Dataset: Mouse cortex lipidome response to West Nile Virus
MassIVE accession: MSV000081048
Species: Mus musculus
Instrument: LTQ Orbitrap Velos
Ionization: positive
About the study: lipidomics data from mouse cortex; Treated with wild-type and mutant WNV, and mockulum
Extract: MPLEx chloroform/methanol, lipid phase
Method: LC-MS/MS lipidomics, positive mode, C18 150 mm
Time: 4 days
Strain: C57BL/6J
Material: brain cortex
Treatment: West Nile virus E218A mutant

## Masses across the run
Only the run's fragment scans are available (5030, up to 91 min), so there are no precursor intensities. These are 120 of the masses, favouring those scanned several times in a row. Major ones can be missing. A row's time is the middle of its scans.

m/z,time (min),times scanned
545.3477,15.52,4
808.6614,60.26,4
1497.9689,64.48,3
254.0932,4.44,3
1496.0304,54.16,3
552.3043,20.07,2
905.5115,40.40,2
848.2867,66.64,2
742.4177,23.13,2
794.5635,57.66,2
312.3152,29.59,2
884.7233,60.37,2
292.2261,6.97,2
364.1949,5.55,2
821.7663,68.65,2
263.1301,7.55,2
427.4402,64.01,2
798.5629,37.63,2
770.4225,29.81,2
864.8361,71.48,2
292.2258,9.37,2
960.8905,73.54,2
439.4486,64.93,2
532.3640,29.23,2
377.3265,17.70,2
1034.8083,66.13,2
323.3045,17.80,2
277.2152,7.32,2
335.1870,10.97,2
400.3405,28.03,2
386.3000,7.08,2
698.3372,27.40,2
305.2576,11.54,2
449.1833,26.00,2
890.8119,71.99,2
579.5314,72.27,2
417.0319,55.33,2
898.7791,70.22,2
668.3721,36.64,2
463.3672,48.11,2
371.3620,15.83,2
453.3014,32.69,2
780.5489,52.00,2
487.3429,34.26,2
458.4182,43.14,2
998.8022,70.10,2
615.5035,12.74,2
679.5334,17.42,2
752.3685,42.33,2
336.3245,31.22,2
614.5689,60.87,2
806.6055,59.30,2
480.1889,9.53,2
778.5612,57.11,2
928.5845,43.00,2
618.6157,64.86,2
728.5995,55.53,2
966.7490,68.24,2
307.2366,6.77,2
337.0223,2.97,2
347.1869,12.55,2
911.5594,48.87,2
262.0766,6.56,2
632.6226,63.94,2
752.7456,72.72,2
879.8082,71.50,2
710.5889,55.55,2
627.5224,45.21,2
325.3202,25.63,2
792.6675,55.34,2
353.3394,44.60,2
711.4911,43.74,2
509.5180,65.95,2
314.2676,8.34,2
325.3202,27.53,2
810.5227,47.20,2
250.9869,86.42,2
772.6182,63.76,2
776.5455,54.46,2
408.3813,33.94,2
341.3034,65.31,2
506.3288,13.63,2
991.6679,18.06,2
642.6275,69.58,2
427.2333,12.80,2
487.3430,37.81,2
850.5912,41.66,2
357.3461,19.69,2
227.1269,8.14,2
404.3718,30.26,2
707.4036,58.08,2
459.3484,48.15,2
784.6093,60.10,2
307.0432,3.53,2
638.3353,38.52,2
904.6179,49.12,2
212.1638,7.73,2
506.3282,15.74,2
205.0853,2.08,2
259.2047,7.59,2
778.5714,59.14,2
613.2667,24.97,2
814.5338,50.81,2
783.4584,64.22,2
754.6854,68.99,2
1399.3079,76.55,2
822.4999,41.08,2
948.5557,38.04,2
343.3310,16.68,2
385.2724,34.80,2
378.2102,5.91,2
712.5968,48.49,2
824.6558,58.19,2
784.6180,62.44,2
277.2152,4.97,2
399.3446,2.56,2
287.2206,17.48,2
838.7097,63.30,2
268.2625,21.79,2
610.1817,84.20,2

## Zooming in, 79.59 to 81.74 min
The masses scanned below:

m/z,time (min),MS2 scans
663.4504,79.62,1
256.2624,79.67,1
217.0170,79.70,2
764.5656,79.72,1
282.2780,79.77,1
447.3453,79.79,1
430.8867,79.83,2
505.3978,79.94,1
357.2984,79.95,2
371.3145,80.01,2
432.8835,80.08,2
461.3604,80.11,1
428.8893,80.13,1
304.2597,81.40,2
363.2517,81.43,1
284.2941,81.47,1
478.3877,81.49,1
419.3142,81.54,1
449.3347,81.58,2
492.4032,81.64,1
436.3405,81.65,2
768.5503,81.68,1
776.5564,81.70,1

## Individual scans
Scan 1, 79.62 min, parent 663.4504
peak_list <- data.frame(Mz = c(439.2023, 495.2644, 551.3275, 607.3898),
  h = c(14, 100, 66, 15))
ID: Losses from the precursor: C4H8 to 607.3898. Likely Tris(2,4-di-tert-butylphenyl)phosphate, CC(C)(C)c1ccc(OP(=O)(Oc2ccc(C(C)(C)C)cc2C(C)(C)C)Oc2ccc(C(C)(C)C)cc2C(C)(C)C)c(C(C)(C)C)c1 (C42H63O4P, [M+H]+). Confidence 0.80. Class: Organic phosphoric acids and derivatives.
Structure candidates for C42H63O4P [M+H]+, most likely first:
Tris(2,4-di-tert-butylphenyl)phosphate, CC(C)(C)c1ccc(OP(=O)(Oc2ccc(C(C)(C)C)cc2C(C)(C)C)Oc2ccc(C(C)(C)C)cc2C(C)(C)C)c(C(C)(C)C)c1 0.80
tris(3,5-ditert-butylphenyl) phosphate, CC(C)(C)c1cc(OP(=O)(Oc2cc(C(C)(C)C)cc(C(C)(C)C)c2)Oc2cc(C(C)(C)C)cc(C(C)(C)C)c2)cc(C(C)(C)C)c1 0.04
other 0.16

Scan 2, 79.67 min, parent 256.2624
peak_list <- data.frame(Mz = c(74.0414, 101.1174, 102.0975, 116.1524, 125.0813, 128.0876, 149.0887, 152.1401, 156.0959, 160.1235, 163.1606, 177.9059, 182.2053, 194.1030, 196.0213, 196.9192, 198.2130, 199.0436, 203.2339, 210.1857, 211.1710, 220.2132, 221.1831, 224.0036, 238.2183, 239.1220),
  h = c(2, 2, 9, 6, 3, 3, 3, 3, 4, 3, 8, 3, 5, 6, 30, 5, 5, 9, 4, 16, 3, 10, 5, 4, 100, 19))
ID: Tentative composition C16H34NO+.

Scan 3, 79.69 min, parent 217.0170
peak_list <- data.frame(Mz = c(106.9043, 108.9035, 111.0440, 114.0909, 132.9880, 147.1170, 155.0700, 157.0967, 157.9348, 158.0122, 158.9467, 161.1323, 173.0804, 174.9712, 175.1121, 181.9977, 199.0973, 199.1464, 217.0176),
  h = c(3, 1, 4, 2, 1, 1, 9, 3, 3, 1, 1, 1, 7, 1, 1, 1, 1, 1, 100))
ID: Losses from the precursor: C3H6 to 174.9712. Low-mass fragments fit 111.0440 C6H7O2+. No confident formula. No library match.

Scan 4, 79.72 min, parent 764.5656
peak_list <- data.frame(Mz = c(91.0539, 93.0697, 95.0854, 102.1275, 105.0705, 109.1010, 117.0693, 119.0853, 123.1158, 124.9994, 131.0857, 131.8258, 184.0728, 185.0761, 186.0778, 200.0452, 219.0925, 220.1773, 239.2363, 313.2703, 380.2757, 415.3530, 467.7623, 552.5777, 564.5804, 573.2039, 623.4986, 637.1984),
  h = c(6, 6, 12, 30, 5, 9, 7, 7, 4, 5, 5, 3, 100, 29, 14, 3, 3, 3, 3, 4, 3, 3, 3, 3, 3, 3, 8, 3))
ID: Low-mass fragments fit 119.0853 C9H11+, 117.0693 C9H9+, 109.1010 C8H13+, 102.1275 C6H16N+, 95.0854 C7H11+. No confident formula. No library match.

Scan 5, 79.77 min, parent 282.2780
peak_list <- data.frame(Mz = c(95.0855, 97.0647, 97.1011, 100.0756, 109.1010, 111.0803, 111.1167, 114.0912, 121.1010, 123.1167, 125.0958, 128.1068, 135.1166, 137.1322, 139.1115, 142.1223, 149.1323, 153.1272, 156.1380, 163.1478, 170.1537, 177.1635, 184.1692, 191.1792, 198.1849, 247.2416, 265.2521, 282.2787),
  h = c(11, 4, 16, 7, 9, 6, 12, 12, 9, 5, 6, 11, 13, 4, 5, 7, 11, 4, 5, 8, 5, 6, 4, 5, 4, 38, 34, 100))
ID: Losses from the precursor: NH3 to 265.2521, H2O + NH3 to 247.2416. A weak lead: FA 18:1 amide, C18H35NO, [M+H]+. Confidence 0.50.

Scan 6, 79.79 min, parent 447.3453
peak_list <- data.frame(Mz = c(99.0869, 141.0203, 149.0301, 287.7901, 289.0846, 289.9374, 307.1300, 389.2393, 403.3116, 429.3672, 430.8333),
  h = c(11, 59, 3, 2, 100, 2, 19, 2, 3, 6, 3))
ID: Tentative composition C28H47O4+. A better scan would help confirm this. Some main peaks are unassigned, so the spectrum may be mixed.

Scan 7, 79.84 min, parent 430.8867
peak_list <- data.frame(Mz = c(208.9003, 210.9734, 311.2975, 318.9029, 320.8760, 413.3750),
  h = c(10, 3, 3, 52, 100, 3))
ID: Reads as inorganic or metal-containing ion. A better scan would help confirm this. Confidence 0.78.

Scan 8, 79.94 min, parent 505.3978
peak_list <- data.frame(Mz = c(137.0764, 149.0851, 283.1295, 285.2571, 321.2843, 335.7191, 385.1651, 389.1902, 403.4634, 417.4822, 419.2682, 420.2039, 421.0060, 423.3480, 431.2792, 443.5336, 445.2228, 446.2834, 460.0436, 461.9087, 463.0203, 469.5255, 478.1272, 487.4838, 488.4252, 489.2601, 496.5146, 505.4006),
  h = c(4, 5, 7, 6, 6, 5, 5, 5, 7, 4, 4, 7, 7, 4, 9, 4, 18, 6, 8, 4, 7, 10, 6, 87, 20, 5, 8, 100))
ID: Tentative composition C30H53N2O4+. A better scan would help confirm this. Some main peaks are unassigned, so the spectrum may be mixed.

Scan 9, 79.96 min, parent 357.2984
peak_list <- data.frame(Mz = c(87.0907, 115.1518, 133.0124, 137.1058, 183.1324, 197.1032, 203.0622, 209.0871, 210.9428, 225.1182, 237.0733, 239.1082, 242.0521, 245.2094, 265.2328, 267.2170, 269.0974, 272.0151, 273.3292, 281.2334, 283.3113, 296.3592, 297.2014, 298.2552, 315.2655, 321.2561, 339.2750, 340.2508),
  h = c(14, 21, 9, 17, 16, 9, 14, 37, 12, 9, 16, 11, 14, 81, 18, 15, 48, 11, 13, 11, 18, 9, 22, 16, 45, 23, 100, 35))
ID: Tentative composition C21H41O4+. Some main peaks are unassigned, so the spectrum may be mixed.

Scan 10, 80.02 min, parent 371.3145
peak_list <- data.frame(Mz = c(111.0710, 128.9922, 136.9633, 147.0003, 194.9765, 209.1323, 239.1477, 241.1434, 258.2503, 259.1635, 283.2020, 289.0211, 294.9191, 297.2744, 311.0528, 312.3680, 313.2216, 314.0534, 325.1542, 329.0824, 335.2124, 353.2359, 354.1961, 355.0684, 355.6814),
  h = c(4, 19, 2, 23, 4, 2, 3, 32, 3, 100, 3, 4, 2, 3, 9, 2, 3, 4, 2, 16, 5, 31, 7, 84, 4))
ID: Ion formula C22H43O4+; adduct and structure open. A better scan would help confirm this. Some main peaks are unassigned, so the spectrum may be mixed.

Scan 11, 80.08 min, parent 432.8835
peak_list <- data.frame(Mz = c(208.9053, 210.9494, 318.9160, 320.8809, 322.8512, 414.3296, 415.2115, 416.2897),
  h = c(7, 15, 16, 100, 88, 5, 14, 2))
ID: Reads as inorganic or metal-containing ion. A better scan would help confirm this. Confidence 0.78.

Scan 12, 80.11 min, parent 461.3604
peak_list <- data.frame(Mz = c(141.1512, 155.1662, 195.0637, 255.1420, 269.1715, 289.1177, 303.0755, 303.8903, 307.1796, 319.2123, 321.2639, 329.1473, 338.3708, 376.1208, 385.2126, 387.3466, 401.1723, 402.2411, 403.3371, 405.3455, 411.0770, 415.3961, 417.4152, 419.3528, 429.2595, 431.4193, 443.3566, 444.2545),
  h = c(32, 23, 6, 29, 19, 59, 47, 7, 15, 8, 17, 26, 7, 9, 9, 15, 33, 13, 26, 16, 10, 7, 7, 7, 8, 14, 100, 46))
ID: Tentative composition C29H49O4+.

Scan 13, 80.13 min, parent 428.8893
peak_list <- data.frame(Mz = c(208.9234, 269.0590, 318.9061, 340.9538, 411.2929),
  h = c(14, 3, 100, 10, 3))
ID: Reads as inorganic or metal-containing ion. A better scan would help confirm this. Confidence 0.78.

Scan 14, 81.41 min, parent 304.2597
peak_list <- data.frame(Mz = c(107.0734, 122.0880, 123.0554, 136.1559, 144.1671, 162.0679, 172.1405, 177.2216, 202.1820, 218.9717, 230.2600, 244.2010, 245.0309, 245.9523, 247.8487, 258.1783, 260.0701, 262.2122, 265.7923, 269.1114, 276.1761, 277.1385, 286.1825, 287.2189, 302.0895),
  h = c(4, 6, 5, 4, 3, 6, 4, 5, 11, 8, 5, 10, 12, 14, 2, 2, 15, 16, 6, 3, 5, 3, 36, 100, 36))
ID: Ion formula C18H35NNaO+; adduct and structure open. This ion alone may not settle the call. Some main peaks are unassigned, so the spectrum may be mixed.

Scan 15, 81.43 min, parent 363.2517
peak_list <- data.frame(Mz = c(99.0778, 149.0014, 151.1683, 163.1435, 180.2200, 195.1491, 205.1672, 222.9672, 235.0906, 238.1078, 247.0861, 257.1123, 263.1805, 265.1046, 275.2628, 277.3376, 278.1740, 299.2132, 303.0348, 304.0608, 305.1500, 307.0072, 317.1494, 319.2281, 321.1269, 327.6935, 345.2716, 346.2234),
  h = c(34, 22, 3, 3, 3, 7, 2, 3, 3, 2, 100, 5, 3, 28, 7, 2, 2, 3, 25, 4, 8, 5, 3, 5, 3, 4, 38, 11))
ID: Ion formula C22H35O4+; adduct and structure open. A better scan would help confirm this. Some main peaks are unassigned, so the spectrum may be mixed.

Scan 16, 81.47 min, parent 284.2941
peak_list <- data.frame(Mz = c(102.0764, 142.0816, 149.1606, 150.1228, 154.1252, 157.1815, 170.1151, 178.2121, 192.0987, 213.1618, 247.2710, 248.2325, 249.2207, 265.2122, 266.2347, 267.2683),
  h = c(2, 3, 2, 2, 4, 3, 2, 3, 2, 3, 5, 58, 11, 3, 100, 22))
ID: Losses from the precursor: NH3 to 267.2683. Tentative composition C18H38NO+.

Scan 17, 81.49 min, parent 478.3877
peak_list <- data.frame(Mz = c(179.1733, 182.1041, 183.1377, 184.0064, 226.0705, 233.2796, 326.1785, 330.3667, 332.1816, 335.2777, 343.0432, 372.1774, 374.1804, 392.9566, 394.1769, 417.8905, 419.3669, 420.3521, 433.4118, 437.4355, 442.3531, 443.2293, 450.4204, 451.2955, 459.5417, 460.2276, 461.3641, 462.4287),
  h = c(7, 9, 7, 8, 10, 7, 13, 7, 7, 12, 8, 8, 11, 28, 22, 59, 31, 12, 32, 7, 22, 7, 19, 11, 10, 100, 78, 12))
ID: Tentative composition C29H52NO4+.

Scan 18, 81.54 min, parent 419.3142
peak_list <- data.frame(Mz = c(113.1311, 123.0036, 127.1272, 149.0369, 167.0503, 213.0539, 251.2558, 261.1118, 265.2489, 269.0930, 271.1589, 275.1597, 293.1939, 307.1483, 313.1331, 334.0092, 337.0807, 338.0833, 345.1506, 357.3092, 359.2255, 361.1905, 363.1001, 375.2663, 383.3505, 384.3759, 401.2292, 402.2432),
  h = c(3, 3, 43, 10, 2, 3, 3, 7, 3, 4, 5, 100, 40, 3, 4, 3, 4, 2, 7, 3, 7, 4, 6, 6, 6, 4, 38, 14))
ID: Ion formula C26H43O4+; adduct and structure open. A better scan would help confirm this. Some main peaks are unassigned, so the spectrum may be mixed.

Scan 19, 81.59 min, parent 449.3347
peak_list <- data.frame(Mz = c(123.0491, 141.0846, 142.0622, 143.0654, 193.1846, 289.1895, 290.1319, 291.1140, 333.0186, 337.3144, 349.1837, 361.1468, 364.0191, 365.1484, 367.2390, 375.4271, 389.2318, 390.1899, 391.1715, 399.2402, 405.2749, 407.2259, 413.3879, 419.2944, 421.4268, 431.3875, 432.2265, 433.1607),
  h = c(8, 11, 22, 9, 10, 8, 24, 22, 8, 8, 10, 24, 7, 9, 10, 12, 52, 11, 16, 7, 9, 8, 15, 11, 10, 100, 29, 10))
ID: Tentative composition C26H45N2O4+. A better scan would help confirm this.

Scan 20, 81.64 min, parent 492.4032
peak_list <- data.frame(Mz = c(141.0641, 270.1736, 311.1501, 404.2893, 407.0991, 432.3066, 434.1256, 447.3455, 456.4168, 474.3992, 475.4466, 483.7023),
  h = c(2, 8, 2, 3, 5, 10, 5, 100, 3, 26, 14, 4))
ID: Losses from the precursor: C2H7N to 447.3455. Tentative composition C30H54NO4+. Confidence 0.57.

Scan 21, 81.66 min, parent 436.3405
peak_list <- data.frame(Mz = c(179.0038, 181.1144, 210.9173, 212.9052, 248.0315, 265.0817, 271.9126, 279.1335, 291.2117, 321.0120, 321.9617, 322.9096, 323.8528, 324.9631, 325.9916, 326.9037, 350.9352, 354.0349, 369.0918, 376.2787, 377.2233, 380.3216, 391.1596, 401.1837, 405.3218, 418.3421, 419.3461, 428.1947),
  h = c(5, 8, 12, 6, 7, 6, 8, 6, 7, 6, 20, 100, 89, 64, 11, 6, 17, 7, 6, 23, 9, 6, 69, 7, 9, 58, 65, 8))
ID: Tentative composition C26H46NO4+. Some main peaks are unassigned, so the spectrum may be mixed.

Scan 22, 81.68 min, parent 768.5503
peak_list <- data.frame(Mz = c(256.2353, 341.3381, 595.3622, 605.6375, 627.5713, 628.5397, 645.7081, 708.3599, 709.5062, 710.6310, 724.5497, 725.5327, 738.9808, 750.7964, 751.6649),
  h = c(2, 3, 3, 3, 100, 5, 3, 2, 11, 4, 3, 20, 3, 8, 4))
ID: Assigned ions: 628.5397 C37H75NO4P+, 627.5713 C42H75O3+. Likely the lipid PE 38:4 (C43H78NO8P, [M+H]+). Confidence 0.74.

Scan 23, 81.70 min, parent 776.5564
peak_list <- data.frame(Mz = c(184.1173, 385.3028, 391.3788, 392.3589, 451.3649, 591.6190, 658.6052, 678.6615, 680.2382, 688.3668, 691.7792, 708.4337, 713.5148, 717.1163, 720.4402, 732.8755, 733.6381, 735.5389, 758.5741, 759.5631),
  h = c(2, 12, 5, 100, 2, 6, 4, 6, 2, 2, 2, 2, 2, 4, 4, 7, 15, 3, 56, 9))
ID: Tentative composition C45H79NO7P+. A better scan would help confirm this.

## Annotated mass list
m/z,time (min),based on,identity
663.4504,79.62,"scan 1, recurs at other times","likely Tris(2,4-di-tert-butylphenyl)phosphate, C42H63O4P [M+H]+, usually a lab contaminant (perhaps background, or a peak's tail)"
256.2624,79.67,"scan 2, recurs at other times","tentatively C16H34NO+ (perhaps background, or a peak's tail)"
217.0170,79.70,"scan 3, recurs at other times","no label (perhaps background, or a peak's tail)"
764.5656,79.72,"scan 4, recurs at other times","no label (perhaps background, or a peak's tail)"
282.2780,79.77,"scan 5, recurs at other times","tentatively FA 18:1 amide, C18H35NO [M+H]+, usually a lab contaminant (perhaps background, or a peak's tail)"
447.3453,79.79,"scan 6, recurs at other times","tentatively C28H47O4+ (the spectrum may be mixed) (perhaps background, or a peak's tail)"
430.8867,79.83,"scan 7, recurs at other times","probably an inorganic or metal-containing ion (perhaps background, or a peak's tail)"
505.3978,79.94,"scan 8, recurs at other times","tentatively C30H53N2O4+ (the spectrum may be mixed) (perhaps background, or a peak's tail)"
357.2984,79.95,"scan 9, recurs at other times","tentatively C21H41O4+ (the spectrum may be mixed) (perhaps background, or a peak's tail)"
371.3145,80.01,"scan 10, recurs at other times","probably C22H43O4+ (the spectrum may be mixed) (perhaps background, or a peak's tail)"
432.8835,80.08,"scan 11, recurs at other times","probably an inorganic or metal-containing ion (perhaps background, or a peak's tail)"
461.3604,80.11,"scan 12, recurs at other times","tentatively C29H49O4+ (perhaps background, or a peak's tail)"
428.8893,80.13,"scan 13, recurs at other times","probably an inorganic or metal-containing ion (perhaps background, or a peak's tail)"
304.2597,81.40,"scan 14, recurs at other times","probably C18H35NNaO+ (the spectrum may be mixed) (perhaps background, or a peak's tail)"
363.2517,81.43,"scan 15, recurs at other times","probably C22H35O4+ (the spectrum may be mixed) (perhaps background, or a peak's tail)"
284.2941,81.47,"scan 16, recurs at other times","tentatively C18H38NO+ (perhaps background, or a peak's tail)"
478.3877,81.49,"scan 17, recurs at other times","tentatively C29H52NO4+ (perhaps background, or a peak's tail)"
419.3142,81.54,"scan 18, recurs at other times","probably C26H43O4+ (the spectrum may be mixed) (perhaps background, or a peak's tail)"
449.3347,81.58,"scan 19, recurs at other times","tentatively C26H45N2O4+ (perhaps background, or a peak's tail)"
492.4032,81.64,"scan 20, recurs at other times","tentatively C30H54NO4+ (perhaps background, or a peak's tail)"
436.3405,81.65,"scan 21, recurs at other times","tentatively C26H46NO4+ (the spectrum may be mixed) (perhaps background, or a peak's tail)"
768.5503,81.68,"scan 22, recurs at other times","likely PE 38:4, C43H78NO8P [M+H]+ (perhaps background, or a peak's tail)"
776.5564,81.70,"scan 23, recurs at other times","tentatively C45H79NO7P+ (perhaps background, or a peak's tail)"